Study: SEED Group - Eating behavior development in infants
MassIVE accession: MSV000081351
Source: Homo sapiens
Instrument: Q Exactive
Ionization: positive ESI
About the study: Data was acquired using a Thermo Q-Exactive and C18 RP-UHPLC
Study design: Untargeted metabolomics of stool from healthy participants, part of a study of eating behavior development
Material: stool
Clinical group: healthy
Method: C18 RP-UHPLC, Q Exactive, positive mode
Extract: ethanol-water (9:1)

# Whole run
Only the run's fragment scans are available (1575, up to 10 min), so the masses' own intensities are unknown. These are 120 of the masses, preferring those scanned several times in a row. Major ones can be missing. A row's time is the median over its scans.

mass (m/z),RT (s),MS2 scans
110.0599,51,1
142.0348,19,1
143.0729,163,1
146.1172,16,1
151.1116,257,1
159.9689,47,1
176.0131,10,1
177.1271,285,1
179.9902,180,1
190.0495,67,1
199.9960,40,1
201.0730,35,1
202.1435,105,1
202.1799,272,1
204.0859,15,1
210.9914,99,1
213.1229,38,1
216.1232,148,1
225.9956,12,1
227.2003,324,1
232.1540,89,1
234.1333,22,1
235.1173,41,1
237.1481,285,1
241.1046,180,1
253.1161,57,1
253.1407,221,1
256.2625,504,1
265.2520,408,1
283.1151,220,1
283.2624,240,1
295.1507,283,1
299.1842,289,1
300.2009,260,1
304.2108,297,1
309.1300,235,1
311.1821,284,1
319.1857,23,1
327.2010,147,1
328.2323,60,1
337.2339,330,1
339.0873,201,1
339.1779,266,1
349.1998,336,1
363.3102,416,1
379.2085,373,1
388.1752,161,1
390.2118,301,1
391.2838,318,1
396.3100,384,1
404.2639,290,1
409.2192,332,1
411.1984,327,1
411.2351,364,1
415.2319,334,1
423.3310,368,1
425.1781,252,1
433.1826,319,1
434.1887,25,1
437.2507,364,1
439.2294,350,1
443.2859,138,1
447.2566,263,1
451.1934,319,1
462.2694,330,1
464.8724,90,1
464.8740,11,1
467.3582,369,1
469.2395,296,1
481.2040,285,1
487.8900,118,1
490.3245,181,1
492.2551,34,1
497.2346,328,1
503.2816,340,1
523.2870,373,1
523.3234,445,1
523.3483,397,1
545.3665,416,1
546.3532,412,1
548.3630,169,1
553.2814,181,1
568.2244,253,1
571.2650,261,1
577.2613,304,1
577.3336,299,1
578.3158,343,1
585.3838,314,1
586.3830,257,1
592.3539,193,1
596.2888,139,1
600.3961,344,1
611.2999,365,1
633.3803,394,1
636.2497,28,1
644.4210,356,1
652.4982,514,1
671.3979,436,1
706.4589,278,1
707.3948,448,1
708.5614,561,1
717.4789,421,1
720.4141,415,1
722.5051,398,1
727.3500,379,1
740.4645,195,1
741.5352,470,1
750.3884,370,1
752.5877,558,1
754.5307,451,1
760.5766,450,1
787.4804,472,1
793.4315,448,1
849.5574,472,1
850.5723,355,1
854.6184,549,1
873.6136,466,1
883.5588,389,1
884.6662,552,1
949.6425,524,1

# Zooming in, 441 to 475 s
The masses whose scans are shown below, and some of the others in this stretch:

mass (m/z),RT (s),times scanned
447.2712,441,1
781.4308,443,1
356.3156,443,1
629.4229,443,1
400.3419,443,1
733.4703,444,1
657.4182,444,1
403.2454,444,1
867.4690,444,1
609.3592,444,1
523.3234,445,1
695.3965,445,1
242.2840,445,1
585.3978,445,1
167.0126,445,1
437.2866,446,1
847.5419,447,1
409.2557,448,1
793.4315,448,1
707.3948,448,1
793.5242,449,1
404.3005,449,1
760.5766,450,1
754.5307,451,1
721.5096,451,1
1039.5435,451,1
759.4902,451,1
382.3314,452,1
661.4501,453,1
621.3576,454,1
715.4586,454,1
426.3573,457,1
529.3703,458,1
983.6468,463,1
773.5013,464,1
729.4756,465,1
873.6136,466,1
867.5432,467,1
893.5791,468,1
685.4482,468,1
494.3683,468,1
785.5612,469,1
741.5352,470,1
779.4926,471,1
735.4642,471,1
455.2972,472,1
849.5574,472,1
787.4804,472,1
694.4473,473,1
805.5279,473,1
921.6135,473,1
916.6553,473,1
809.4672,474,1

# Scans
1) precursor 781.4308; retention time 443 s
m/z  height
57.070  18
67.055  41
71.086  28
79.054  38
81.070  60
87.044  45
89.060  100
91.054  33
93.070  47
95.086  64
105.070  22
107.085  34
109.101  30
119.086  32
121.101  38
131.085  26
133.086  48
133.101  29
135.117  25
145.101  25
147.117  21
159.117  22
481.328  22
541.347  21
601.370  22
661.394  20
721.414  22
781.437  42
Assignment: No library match. No confident formula. Precursor loses C6H12O6 to 601.370. By mass alone: 159.117 C12H15+, 147.117 C11H15+, 145.101 C11H13+, 135.117 C10H15+, 131.085 C10H11+, 121.101 C9H13+, 119.086 C9H11+, 109.101 C8H13+, 107.085 C8H11+, 105.070 C8H9+, 95.086 C7H11+, 93.070 C7H9+, 91.054 C7H7+, 89.060 C4H9O2+, 87.044 C4H7O2+, 81.070 C6H9+, 79.054 C6H7+, 71.086 C5H11+, 67.055 C5H7+, 57.070 C4H9+.

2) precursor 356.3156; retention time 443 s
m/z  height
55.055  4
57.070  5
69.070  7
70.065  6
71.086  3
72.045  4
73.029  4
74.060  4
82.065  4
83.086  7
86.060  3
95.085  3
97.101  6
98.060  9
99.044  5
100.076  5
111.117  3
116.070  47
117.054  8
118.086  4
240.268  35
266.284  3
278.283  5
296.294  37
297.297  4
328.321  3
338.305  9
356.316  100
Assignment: Best ion formula, uncertain: C21H42NO3+. Confidence 0.81.
Assigned peaks: m/z 55.055 C4H7+ | m/z 57.070 C4H9+ | m/z 69.070 C5H9+ | m/z 70.065 C4H8N+ | m/z 71.086 C5H11+ | m/z 72.045 C3H6NO+ | m/z 73.029 C3H5O2+ | m/z 74.060 C3H8NO+ | m/z 82.065 C5H8N+ | m/z 83.086 C6H11+ | m/z 86.060 C4H8NO+ | m/z 95.085 C7H11+ | m/z 97.101 C7H13+ | m/z 98.060 C5H8NO+ | m/z 99.044 C5H7O2+ | m/z 100.076 C5H10NO+ | m/z 111.117 C8H15+ | m/z 116.070 C5H10NO2+ | m/z 117.054 C5H9O3+ | m/z 118.086 C5H12NO2+ | m/z 240.268 C16H34N+ | m/z 266.284 C18H36N+ loss of C3H6O3 | m/z 278.283 C19H36N+ loss of C2H6O3 | m/z 296.294 C19H38NO+ loss of C2H4O2 | m/z 328.321 C20H42NO2+ loss of CO | m/z 338.305 C21H40NO2+ loss of H2O | m/z 356.316 C21H42NO3+ (precursor)

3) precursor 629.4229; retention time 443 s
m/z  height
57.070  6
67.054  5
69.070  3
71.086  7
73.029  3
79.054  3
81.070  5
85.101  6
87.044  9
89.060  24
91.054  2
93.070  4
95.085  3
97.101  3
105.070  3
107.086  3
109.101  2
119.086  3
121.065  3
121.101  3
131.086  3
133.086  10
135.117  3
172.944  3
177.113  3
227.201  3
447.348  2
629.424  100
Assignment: Best ion formula, uncertain: C32H62NaO10+. Another ion of the same compound would help confirm this. Confidence 0.68.
Assigned peaks: m/z 57.070 C4H9+ | m/z 67.054 C5H7+ | m/z 69.070 C5H9+ | m/z 71.086 C5H11+ | m/z 73.029 C3H5O2+ | m/z 79.054 C6H7+ | m/z 81.070 C6H9+ | m/z 85.101 C6H13+ | m/z 87.044 C4H7O2+ | m/z 89.060 C4H9O2+ | m/z 91.054 C7H7+ | m/z 93.070 C7H9+ | m/z 95.085 C7H11+ | m/z 97.101 C7H13+ | m/z 105.070 C8H9+ | m/z 107.086 C8H11+ | m/z 109.101 C8H13+ | m/z 119.086 C9H11+ | m/z 121.065 C8H9O+ | m/z 121.101 C9H13+ | m/z 131.086 C10H11+ | m/z 135.117 C10H15+ | m/z 177.113 C8H17O4+ | m/z 227.201 C14H27O2+ | m/z 629.424 C32H62NaO10+ (precursor)

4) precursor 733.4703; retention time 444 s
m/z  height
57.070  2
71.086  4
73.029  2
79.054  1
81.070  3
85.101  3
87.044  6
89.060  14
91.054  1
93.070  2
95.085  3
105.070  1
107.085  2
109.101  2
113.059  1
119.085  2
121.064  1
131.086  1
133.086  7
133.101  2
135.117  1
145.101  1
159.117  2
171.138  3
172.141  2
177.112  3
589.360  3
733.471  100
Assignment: Ion C36H70NaO13+, likely [M+Na]+ of C36H70O13; structure open. Another ion of the same compound would help confirm this. Confidence 0.70.
Assigned peaks: m/z 57.070 C4H9+ | m/z 71.086 C5H11+ | m/z 73.029 C3H5O2+ | m/z 79.054 C6H7+ | m/z 81.070 C6H9+ | m/z 85.101 C6H13+ | m/z 87.044 C4H7O2+ | m/z 89.060 C4H9O2+ | m/z 91.054 C7H7+ | m/z 93.070 C7H9+ | m/z 95.085 C7H11+ | m/z 105.070 C8H9+ | m/z 107.085 C8H11+ | m/z 109.101 C8H13+ | m/z 113.059 C6H9O2+ | m/z 119.085 C9H11+ | m/z 121.064 C8H9O+ | m/z 131.086 C10H11+ | m/z 135.117 C10H15+ | m/z 145.101 C11H13+ | m/z 159.117 C12H15+ | m/z 171.138 C10H19O2+ | m/z 177.112 C8H17O4+ | m/z 733.471 C36H70NaO13+ (precursor)

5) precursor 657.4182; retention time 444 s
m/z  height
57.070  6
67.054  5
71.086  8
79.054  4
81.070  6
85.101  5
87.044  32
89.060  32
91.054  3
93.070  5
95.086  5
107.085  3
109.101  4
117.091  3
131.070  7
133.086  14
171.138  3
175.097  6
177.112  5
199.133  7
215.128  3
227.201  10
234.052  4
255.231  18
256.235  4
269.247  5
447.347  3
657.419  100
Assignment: Best ion formula, uncertain: C33H62NaO11+. Another ion of the same compound would help confirm this. Confidence 0.75.
Assigned peaks: m/z 57.070 C4H9+ | m/z 67.054 C5H7+ | m/z 71.086 C5H11+ | m/z 79.054 C6H7+ | m/z 81.070 C6H9+ | m/z 85.101 C6H13+ | m/z 87.044 C4H7O2+ | m/z 89.060 C4H9O2+ | m/z 91.054 C7H7+ | m/z 93.070 C7H9+ | m/z 95.086 C7H11+ | m/z 107.085 C8H11+ | m/z 109.101 C8H13+ | m/z 117.091 C6H13O2+ | m/z 131.070 C6H11O3+ | m/z 171.138 C10H19O2+ | m/z 175.097 C8H15O4+ | m/z 177.112 C8H17O4+ | m/z 199.133 C11H19O3+ | m/z 215.128 C11H19O4+ | m/z 227.201 C14H27O2+ | m/z 234.052 C12H10O5+• | m/z 255.231 C16H31O2+ | m/z 269.247 C17H33O2+ | m/z 657.419 C33H62NaO11+ (precursor)

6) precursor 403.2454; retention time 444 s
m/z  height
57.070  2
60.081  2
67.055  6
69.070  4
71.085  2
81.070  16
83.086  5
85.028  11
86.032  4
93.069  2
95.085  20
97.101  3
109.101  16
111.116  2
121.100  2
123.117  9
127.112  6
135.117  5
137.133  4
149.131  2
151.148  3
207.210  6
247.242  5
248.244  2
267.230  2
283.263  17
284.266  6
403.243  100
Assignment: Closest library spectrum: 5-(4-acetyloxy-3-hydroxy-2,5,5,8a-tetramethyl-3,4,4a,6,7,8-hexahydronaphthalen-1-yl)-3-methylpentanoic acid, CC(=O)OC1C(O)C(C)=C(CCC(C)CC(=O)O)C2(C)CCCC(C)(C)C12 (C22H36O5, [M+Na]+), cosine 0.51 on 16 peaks; too weak to name it. Ranked ion formulas (unconfirmed): C22H36NaO5+, score 0.08. By mass alone: 151.148 C11H19+, 137.133 C10H17+, 135.117 C10H15+, 127.112 C8H15O+, 123.117 C9H15+, 121.100 C9H13+, 111.116 C8H15+, 109.101 C8H13+, 97.101 C7H13+, 95.085 C7H11+, 93.069 C7H9+, 85.028 C4H5O2+, 83.086 C6H11+, 81.070 C6H9+, 71.085 C5H11+, 69.070 C5H9+, 67.055 C5H7+, 60.081 C3H10N+, 57.070 C4H9+.

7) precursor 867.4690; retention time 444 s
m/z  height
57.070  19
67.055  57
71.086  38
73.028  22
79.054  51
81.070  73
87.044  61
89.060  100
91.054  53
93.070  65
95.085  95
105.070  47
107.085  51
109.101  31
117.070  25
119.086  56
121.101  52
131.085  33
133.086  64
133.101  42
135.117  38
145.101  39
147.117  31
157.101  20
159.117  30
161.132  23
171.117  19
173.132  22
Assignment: Ion C43H72NaO16+, likely [M+Na]+ of C43H72O16; structure open. Another ion of the same compound would help confirm this. Confidence 0.72.
Assigned peaks: m/z 57.070 C4H9+ | m/z 67.055 C5H7+ | m/z 71.086 C5H11+ | m/z 73.028 C3H5O2+ | m/z 79.054 C6H7+ | m/z 81.070 C6H9+ | m/z 87.044 C4H7O2+ | m/z 89.060 C4H9O2+ | m/z 91.054 C7H7+ | m/z 93.070 C7H9+ | m/z 95.085 C7H11+ | m/z 105.070 C8H9+ | m/z 107.085 C8H11+ | m/z 109.101 C8H13+ | m/z 117.070 C9H9+ | m/z 119.086 C9H11+ | m/z 121.101 C9H13+ | m/z 131.085 C10H11+ | m/z 135.117 C10H15+ | m/z 145.101 C11H13+ | m/z 147.117 C11H15+ | m/z 157.101 C12H13+ | m/z 159.117 C12H15+ | m/z 161.132 C12H17+ | m/z 171.117 C13H15+ | m/z 173.132 C13H17+

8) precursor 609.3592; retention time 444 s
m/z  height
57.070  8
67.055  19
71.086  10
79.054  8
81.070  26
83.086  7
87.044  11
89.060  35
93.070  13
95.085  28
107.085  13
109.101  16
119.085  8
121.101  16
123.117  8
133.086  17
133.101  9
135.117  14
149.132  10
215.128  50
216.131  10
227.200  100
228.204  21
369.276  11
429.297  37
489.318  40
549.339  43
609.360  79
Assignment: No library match. Ranked ion formulas (unconfirmed): C31H54NaO10+, score 0.18. Precursor loses C2H4O2 to 549.339, C6H12O6 to 429.297. By mass alone: 149.132 C11H17+, 135.117 C10H15+, 123.117 C9H15+, 121.101 C9H13+, 119.085 C9H11+, 109.101 C8H13+, 107.085 C8H11+, 95.085 C7H11+, 93.070 C7H9+, 89.060 C4H9O2+, 87.044 C4H7O2+, 83.086 C6H11+, 81.070 C6H9+, 79.054 C6H7+, 71.086 C5H11+, 67.055 C5H7+, 57.070 C4H9+.

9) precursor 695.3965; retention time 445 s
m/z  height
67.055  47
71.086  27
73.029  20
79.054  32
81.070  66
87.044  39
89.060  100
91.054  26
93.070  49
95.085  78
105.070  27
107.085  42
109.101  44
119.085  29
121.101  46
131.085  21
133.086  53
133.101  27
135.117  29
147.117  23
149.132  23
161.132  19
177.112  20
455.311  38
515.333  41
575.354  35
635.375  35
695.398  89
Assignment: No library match. Ranked ion formulas (unconfirmed): C32H59N2O14+, score 0.20. Precursor loses C2H4O2 to 635.375, C6H12O6 to 515.333. By mass alone: 161.132 C12H17+, 149.132 C11H17+, 147.117 C11H15+, 135.117 C10H15+, 131.085 C10H11+, 121.101 C9H13+, 119.085 C9H11+, 109.101 C8H13+, 107.085 C8H11+, 105.070 C8H9+, 95.085 C7H11+, 93.070 C7H9+, 91.054 C7H7+, 89.060 C4H9O2+, 87.044 C4H7O2+, 81.070 C6H9+, 79.054 C6H7+, 73.029 C3H5O2+, 71.086 C5H11+, 67.055 C5H7+.

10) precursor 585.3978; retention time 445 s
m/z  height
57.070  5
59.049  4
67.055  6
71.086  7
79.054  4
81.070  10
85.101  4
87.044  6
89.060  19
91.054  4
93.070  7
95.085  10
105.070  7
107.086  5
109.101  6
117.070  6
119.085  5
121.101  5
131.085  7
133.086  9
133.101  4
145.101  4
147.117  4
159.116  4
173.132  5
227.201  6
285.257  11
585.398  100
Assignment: Best ion formula, uncertain: C30H58NaO9+. The call may need more than this one scan. Confidence 0.57.
Chance of each structure for C30H58O9 [M+Na]+: CCCCCCCCCCCCCCCCCC(=O)OCCOCCOCCOCCOCCOCC(=O)O 35% | none of these 65%
Assigned peaks: m/z 57.070 C4H9+ | m/z 59.049 C3H7O+ | m/z 67.055 C5H7+ | m/z 71.086 C5H11+ | m/z 79.054 C6H7+ | m/z 81.070 C6H9+ | m/z 85.101 C6H13+ | m/z 87.044 C4H7O2+ | m/z 89.060 C4H9O2+ | m/z 91.054 C7H7+ | m/z 93.070 C7H9+ | m/z 95.085 C7H11+ | m/z 105.070 C8H9+ | m/z 107.086 C8H11+ | m/z 109.101 C8H13+ | m/z 117.070 C9H9+ | m/z 119.085 C9H11+ | m/z 121.101 C9H13+ | m/z 131.085 C10H11+ | m/z 145.101 C11H13+ | m/z 147.117 C11H15+ | m/z 159.116 C12H15+ | m/z 173.132 C13H17+ | m/z 227.201 C14H27O2+ | m/z 285.257 C21H33+ | m/z 585.398 C30H58NaO9+ (precursor)

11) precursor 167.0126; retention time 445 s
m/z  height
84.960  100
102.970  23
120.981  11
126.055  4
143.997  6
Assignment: Reads as inorganic or metal-containing ion. Confidence 0.80.

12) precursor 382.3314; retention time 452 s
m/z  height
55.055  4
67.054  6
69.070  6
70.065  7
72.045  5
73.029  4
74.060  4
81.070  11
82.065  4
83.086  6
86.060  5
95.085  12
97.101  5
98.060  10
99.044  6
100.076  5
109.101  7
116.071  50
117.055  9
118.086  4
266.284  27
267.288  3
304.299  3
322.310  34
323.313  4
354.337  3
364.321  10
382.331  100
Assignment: Composition C23H44NO3+; not identified further. Confidence 0.98.
Assigned peaks: m/z 55.055 C4H7+ | m/z 67.054 C5H7+ | m/z 69.070 C5H9+ | m/z 70.065 C4H8N+ | m/z 72.045 C3H6NO+ | m/z 73.029 C3H5O2+ | m/z 74.060 C3H8NO+ | m/z 81.070 C6H9+ | m/z 82.065 C5H8N+ | m/z 83.086 C6H11+ | m/z 86.060 C4H8NO+ | m/z 95.085 C7H11+ | m/z 97.101 C7H13+ | m/z 98.060 C5H8NO+ | m/z 99.044 C5H7O2+ | m/z 100.076 C5H10NO+ | m/z 109.101 C8H13+ | m/z 116.071 C5H10NO2+ | m/z 117.055 C5H9O3+ | m/z 118.086 C5H12NO2+ | m/z 266.284 C18H36N+ | m/z 304.299 C21H38N+ loss of C2H6O3 | m/z 322.310 C21H40NO+ loss of C2H4O2 | m/z 354.337 C22H44NO2+ loss of CO | m/z 364.321 C23H42NO2+ loss of H2O | m/z 382.331 C23H44NO3+ (precursor)

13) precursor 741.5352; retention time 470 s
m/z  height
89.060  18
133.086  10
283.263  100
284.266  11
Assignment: [M+H]+ of C38H76O13; probably CCCCCCCCCCCCCCCC(=O)OCCOCCOCCOCCOCCOCCOCCOCCOCCOCCOCCO or a near isomer. Confidence 0.74.
Assigned peaks: m/z 89.060 C4H9O2+ | m/z 283.263 C18H35O2+

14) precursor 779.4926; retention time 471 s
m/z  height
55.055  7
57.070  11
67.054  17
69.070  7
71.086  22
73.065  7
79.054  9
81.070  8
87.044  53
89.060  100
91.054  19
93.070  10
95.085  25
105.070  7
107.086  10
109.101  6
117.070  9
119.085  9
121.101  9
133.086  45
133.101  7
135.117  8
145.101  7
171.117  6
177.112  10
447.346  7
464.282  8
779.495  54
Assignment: Appears at about the same time as scan 13, and together they fit one molecule, C38H76O13, as [M+H]+ there and [M+K]+ here. Without that clue: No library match. No confident formula. By mass alone: 171.117 C13H15+, 145.101 C11H13+, 135.117 C10H15+, 121.101 C9H13+, 119.085 C9H11+, 117.070 C9H9+, 109.101 C8H13+, 107.086 C8H11+, 105.070 C8H9+, 95.085 C7H11+, 93.070 C7H9+, 91.054 C7H7+, 89.060 C4H9O2+, 87.044 C4H7O2+, 81.070 C6H9+, 79.054 C6H7+, 73.065 C4H9O+, 71.086 C5H11+, 69.070 C5H9+, 67.054 C5H7+, 57.070 C4H9+, 55.055 C4H7+.

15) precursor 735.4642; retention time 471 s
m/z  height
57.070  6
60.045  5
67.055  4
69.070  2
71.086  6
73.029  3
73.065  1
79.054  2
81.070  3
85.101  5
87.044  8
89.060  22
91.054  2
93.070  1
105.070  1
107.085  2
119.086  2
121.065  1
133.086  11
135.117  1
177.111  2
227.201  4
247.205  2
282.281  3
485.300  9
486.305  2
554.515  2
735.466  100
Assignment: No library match. No confident formula. By mass alone: 135.117 C10H15+, 121.065 C8H9O+, 119.086 C9H11+, 107.085 C8H11+, 105.070 C8H9+, 93.070 C7H9+, 91.054 C7H7+, 89.060 C4H9O2+, 87.044 C4H7O2+, 85.101 C6H13+, 81.070 C6H9+, 79.054 C6H7+, 73.065 C4H9O+, 73.029 C3H5O2+, 71.086 C5H11+, 69.070 C5H9+, 67.055 C5H7+, 60.045 C2H6NO+, 57.070 C4H9+.

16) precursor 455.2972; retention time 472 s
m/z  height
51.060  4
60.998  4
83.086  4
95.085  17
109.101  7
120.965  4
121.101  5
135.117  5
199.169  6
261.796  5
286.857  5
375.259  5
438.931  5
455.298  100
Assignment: Best ion formula, uncertain: C23H44NaO7+. Another ion of the same compound would help confirm this. Confidence 0.61.
Assigned peaks: m/z 83.086 C6H11+ | m/z 95.085 C7H11+ | m/z 109.101 C8H13+ | m/z 121.101 C9H13+ | m/z 135.117 C10H15+ | m/z 199.169 C12H23O2+ | m/z 455.298 C23H44NaO7+ (precursor)

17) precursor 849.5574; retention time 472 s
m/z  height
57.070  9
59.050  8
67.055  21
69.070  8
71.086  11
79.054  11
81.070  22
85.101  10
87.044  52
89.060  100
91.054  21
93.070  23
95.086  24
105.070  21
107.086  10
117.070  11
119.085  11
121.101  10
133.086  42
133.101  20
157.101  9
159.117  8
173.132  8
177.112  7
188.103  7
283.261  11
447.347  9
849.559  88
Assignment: Best ion formula, uncertain: C42H82NaO15+. Another ion of the same compound would help confirm this. Confidence 0.69.
Assigned peaks: m/z 57.070 C4H9+ | m/z 59.050 C3H7O+ | m/z 67.055 C5H7+ | m/z 69.070 C5H9+ | m/z 71.086 C5H11+ | m/z 79.054 C6H7+ | m/z 81.070 C6H9+ | m/z 85.101 C6H13+ | m/z 87.044 C4H7O2+ | m/z 89.060 C4H9O2+ | m/z 91.054 C7H7+ | m/z 93.070 C7H9+ | m/z 95.086 C7H11+ | m/z 105.070 C8H9+ | m/z 107.086 C8H11+ | m/z 117.070 C9H9+ | m/z 119.085 C9H11+ | m/z 121.101 C9H13+ | m/z 157.101 C12H13+ | m/z 159.117 C12H15+ | m/z 173.132 C13H17+ | m/z 177.112 C8H17O4+ | m/z 447.347 C28H47O4+ | m/z 849.559 C42H82NaO15+ (precursor)

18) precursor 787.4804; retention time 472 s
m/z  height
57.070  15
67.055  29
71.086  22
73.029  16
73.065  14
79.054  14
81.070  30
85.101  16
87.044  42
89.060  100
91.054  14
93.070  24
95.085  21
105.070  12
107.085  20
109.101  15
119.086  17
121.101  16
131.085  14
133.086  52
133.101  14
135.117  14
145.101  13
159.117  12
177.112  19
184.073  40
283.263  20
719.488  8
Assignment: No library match. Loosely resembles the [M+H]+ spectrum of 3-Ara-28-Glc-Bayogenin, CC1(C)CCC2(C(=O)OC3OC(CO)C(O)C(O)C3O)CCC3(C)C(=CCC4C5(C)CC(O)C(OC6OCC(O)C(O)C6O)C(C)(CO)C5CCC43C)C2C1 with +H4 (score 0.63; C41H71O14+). No confident formula. By mass alone: 159.117 C12H15+, 145.101 C11H13+, 135.117 C10H15+, 131.085 C10H11+, 121.101 C9H13+, 119.086 C9H11+, 109.101 C8H13+, 107.085 C8H11+, 105.070 C8H9+, 95.085 C7H11+, 93.070 C7H9+, 91.054 C7H7+, 89.060 C4H9O2+, 87.044 C4H7O2+, 85.101 C6H13+, 81.070 C6H9+, 79.054 C6H7+, 73.065 C4H9O+, 73.029 C3H5O2+, 71.086 C5H11+, 67.055 C5H7+, 57.070 C4H9+.

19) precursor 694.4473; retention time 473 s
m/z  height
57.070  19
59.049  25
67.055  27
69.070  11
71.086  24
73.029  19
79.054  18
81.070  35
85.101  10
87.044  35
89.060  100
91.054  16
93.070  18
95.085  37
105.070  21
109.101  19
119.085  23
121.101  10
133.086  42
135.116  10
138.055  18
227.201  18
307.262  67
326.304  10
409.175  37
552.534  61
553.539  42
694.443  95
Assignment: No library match. No confident formula. By mass alone: 138.055 C7H8NO2+, 135.116 C10H15+, 121.101 C9H13+, 119.085 C9H11+, 109.101 C8H13+, 105.070 C8H9+, 95.085 C7H11+, 93.070 C7H9+, 91.054 C7H7+, 89.060 C4H9O2+, 87.044 C4H7O2+, 85.101 C6H13+, 81.070 C6H9+, 79.054 C6H7+, 73.029 C3H5O2+, 71.086 C5H11+, 69.070 C5H9+, 67.055 C5H7+, 59.049 C3H7O+, 57.070 C4H9+.

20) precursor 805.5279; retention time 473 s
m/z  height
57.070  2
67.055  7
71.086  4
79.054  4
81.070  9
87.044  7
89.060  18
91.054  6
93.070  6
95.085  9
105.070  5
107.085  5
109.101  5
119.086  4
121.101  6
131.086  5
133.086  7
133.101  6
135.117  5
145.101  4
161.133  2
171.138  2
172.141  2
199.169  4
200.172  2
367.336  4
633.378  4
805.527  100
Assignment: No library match. No confident formula. By mass alone: 171.138 C10H19O2+, 145.101 C11H13+, 135.117 C10H15+, 131.086 C10H11+, 121.101 C9H13+, 119.086 C9H11+, 109.101 C8H13+, 107.085 C8H11+, 105.070 C8H9+, 95.085 C7H11+, 93.070 C7H9+, 91.054 C7H7+, 89.060 C4H9O2+, 87.044 C4H7O2+, 81.070 C6H9+, 79.054 C6H7+, 71.086 C5H11+, 67.055 C5H7+, 57.070 C4H9+.

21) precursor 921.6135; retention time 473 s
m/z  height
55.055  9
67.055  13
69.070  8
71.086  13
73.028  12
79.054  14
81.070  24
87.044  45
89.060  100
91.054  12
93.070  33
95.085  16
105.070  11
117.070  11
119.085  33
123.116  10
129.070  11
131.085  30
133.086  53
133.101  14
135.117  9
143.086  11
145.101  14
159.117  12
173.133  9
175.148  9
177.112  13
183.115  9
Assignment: Tentatively CCCCCCCCC=CCCCCCCCC(=O)OCCOCCOCCOCCOCCOCCOCCOCCOCCOCCOCCOCCOCCOCCO or a related isomer (C46H90O16, [M+Na]+). Another ion of the same compound would help confirm this. Confidence 0.66.
Assigned peaks: m/z 55.055 C4H7+ | m/z 67.055 C5H7+ | m/z 69.070 C5H9+ | m/z 71.086 C5H11+ | m/z 73.028 C3H5O2+ | m/z 79.054 C6H7+ | m/z 81.070 C6H9+ | m/z 87.044 C4H7O2+ | m/z 89.060 C4H9O2+ | m/z 91.054 C7H7+ | m/z 93.070 C7H9+ | m/z 95.085 C7H11+ | m/z 105.070 C8H9+ | m/z 117.070 C9H9+ | m/z 119.085 C9H11+ | m/z 123.116 C9H15+ | m/z 129.070 C10H9+ | m/z 131.085 C10H11+ | m/z 135.117 C10H15+ | m/z 143.086 C11H11+ | m/z 145.101 C11H13+ | m/z 159.117 C12H15+ | m/z 173.133 C13H17+ | m/z 175.148 C13H19+ | m/z 177.112 C8H17O4+

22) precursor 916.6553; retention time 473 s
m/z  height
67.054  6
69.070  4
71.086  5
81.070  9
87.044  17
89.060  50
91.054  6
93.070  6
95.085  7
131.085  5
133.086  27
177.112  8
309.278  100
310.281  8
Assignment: Comes out with scan 21, and together they fit one molecule, C46H90O16, as [M+Na]+ there and [M+NH4]+ here. [M+NH4]+ of C46H90O16; probably CCCCCCCCC=CCCCCCCCC(=O)OCCOCCOCCOCCOCCOCCOCCOCCOCCOCCOCCOCCOCCOCCO or a near isomer. Confidence 0.72.
Assigned peaks: m/z 67.054 C5H7+ | m/z 69.070 C5H9+ | m/z 71.086 C5H11+ | m/z 81.070 C6H9+ | m/z 87.044 C4H7O2+ | m/z 89.060 C4H9O2+ | m/z 91.054 C7H7+ | m/z 93.070 C7H9+ | m/z 95.085 C7H11+ | m/z 131.085 C10H11+ | m/z 177.112 C8H17O4+ | m/z 309.278 C20H37O2+

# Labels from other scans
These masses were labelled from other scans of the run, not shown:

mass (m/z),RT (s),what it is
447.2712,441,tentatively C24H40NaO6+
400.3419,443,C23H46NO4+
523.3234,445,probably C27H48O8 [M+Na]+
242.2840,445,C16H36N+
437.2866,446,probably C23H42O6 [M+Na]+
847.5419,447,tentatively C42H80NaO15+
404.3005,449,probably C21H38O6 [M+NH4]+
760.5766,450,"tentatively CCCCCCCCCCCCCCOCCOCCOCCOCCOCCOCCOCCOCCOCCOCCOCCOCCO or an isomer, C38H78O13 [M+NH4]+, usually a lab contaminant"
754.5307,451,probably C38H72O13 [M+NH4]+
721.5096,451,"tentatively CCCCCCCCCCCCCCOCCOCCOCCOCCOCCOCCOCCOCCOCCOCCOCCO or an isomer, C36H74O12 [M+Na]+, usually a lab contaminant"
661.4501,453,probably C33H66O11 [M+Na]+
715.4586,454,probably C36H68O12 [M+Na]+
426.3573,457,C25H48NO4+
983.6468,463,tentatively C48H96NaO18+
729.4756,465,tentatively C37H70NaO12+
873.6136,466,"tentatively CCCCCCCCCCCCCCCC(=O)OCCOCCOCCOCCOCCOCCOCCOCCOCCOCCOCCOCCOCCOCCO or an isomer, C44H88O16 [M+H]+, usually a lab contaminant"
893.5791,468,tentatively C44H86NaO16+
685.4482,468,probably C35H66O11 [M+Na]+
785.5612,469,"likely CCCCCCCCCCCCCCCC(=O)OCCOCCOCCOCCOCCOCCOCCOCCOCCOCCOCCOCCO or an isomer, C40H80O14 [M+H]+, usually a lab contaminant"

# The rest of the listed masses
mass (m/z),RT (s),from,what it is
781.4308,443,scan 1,unknown
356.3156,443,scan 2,tentatively C21H42NO3+
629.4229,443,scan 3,tentatively C32H62NaO10+
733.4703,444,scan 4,probably C36H70O13 [M+Na]+
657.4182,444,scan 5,"tentatively C33H62NaO11+, in a PEG-type series, so probably a contaminant"
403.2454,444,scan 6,unknown
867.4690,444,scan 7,probably C43H72O16 [M+Na]+
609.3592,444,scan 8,unknown
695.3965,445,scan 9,unknown
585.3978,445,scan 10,tentatively C30H58NaO9+
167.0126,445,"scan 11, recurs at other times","probably an inorganic or metal-containing ion (perhaps background, or a peak's tail)"
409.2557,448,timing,probably [M+Na]+ of the molecule that gives 404.3005 (C21H38O6)
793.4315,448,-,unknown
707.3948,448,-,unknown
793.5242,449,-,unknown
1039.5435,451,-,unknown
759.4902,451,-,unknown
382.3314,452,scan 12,C23H44NO3+
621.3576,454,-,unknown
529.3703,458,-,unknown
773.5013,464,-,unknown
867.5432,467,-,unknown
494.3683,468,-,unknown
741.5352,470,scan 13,"likely CCCCCCCCCCCCCCCC(=O)OCCOCCOCCOCCOCCOCCOCCOCCOCCOCCOCCO or an isomer, C38H76O13 [M+H]+, usually a lab contaminant"
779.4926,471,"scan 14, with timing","probably [M+K]+ of the molecule that gives 741.5352 (C38H76O13), usually a lab contaminant"
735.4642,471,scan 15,unknown
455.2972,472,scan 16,tentatively C23H44NaO7+
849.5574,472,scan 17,tentatively C42H82NaO15+
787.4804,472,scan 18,unknown
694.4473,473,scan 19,unknown
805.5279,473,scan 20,unknown
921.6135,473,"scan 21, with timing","probably [M+Na]+ of the molecule that gives 916.6553 (C46H90O16), usually a lab contaminant"
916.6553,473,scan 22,"likely CCCCCCCCC=CCCCCCCCC(=O)OCCOCCOCCOCCOCCOCCOCCOCCOCCOCCOCCOCCOCCOCCO or an isomer, C46H90O16 [M+NH4]+, usually a lab contaminant"
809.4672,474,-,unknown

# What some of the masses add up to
- At 449 s, 2 masses probably come from one molecule, C21H38O6: 404.3005 [M+NH4]+ and 409.2557 [M+Na]+.
- At 470 s, 2 masses probably come from one molecule, likely CCCCCCCCCCCCCCCC(=O)OCCOCCOCCOCCOCCOCCOCCOCCOCCOCCOCCO or an isomer (C38H76O13), usually a lab contaminant: 741.5352 [M+H]+ and 779.4926 [M+K]+.
- At 473 s, 2 masses probably come from one molecule, likely CCCCCCCCC=CCCCCCCCC(=O)OCCOCCOCCOCCOCCOCCOCCOCCOCCOCCOCCOCCOCCOCCO or an isomer (C46H90O16), usually a lab contaminant: 916.6553 [M+NH4]+ and 921.6135 [M+Na]+.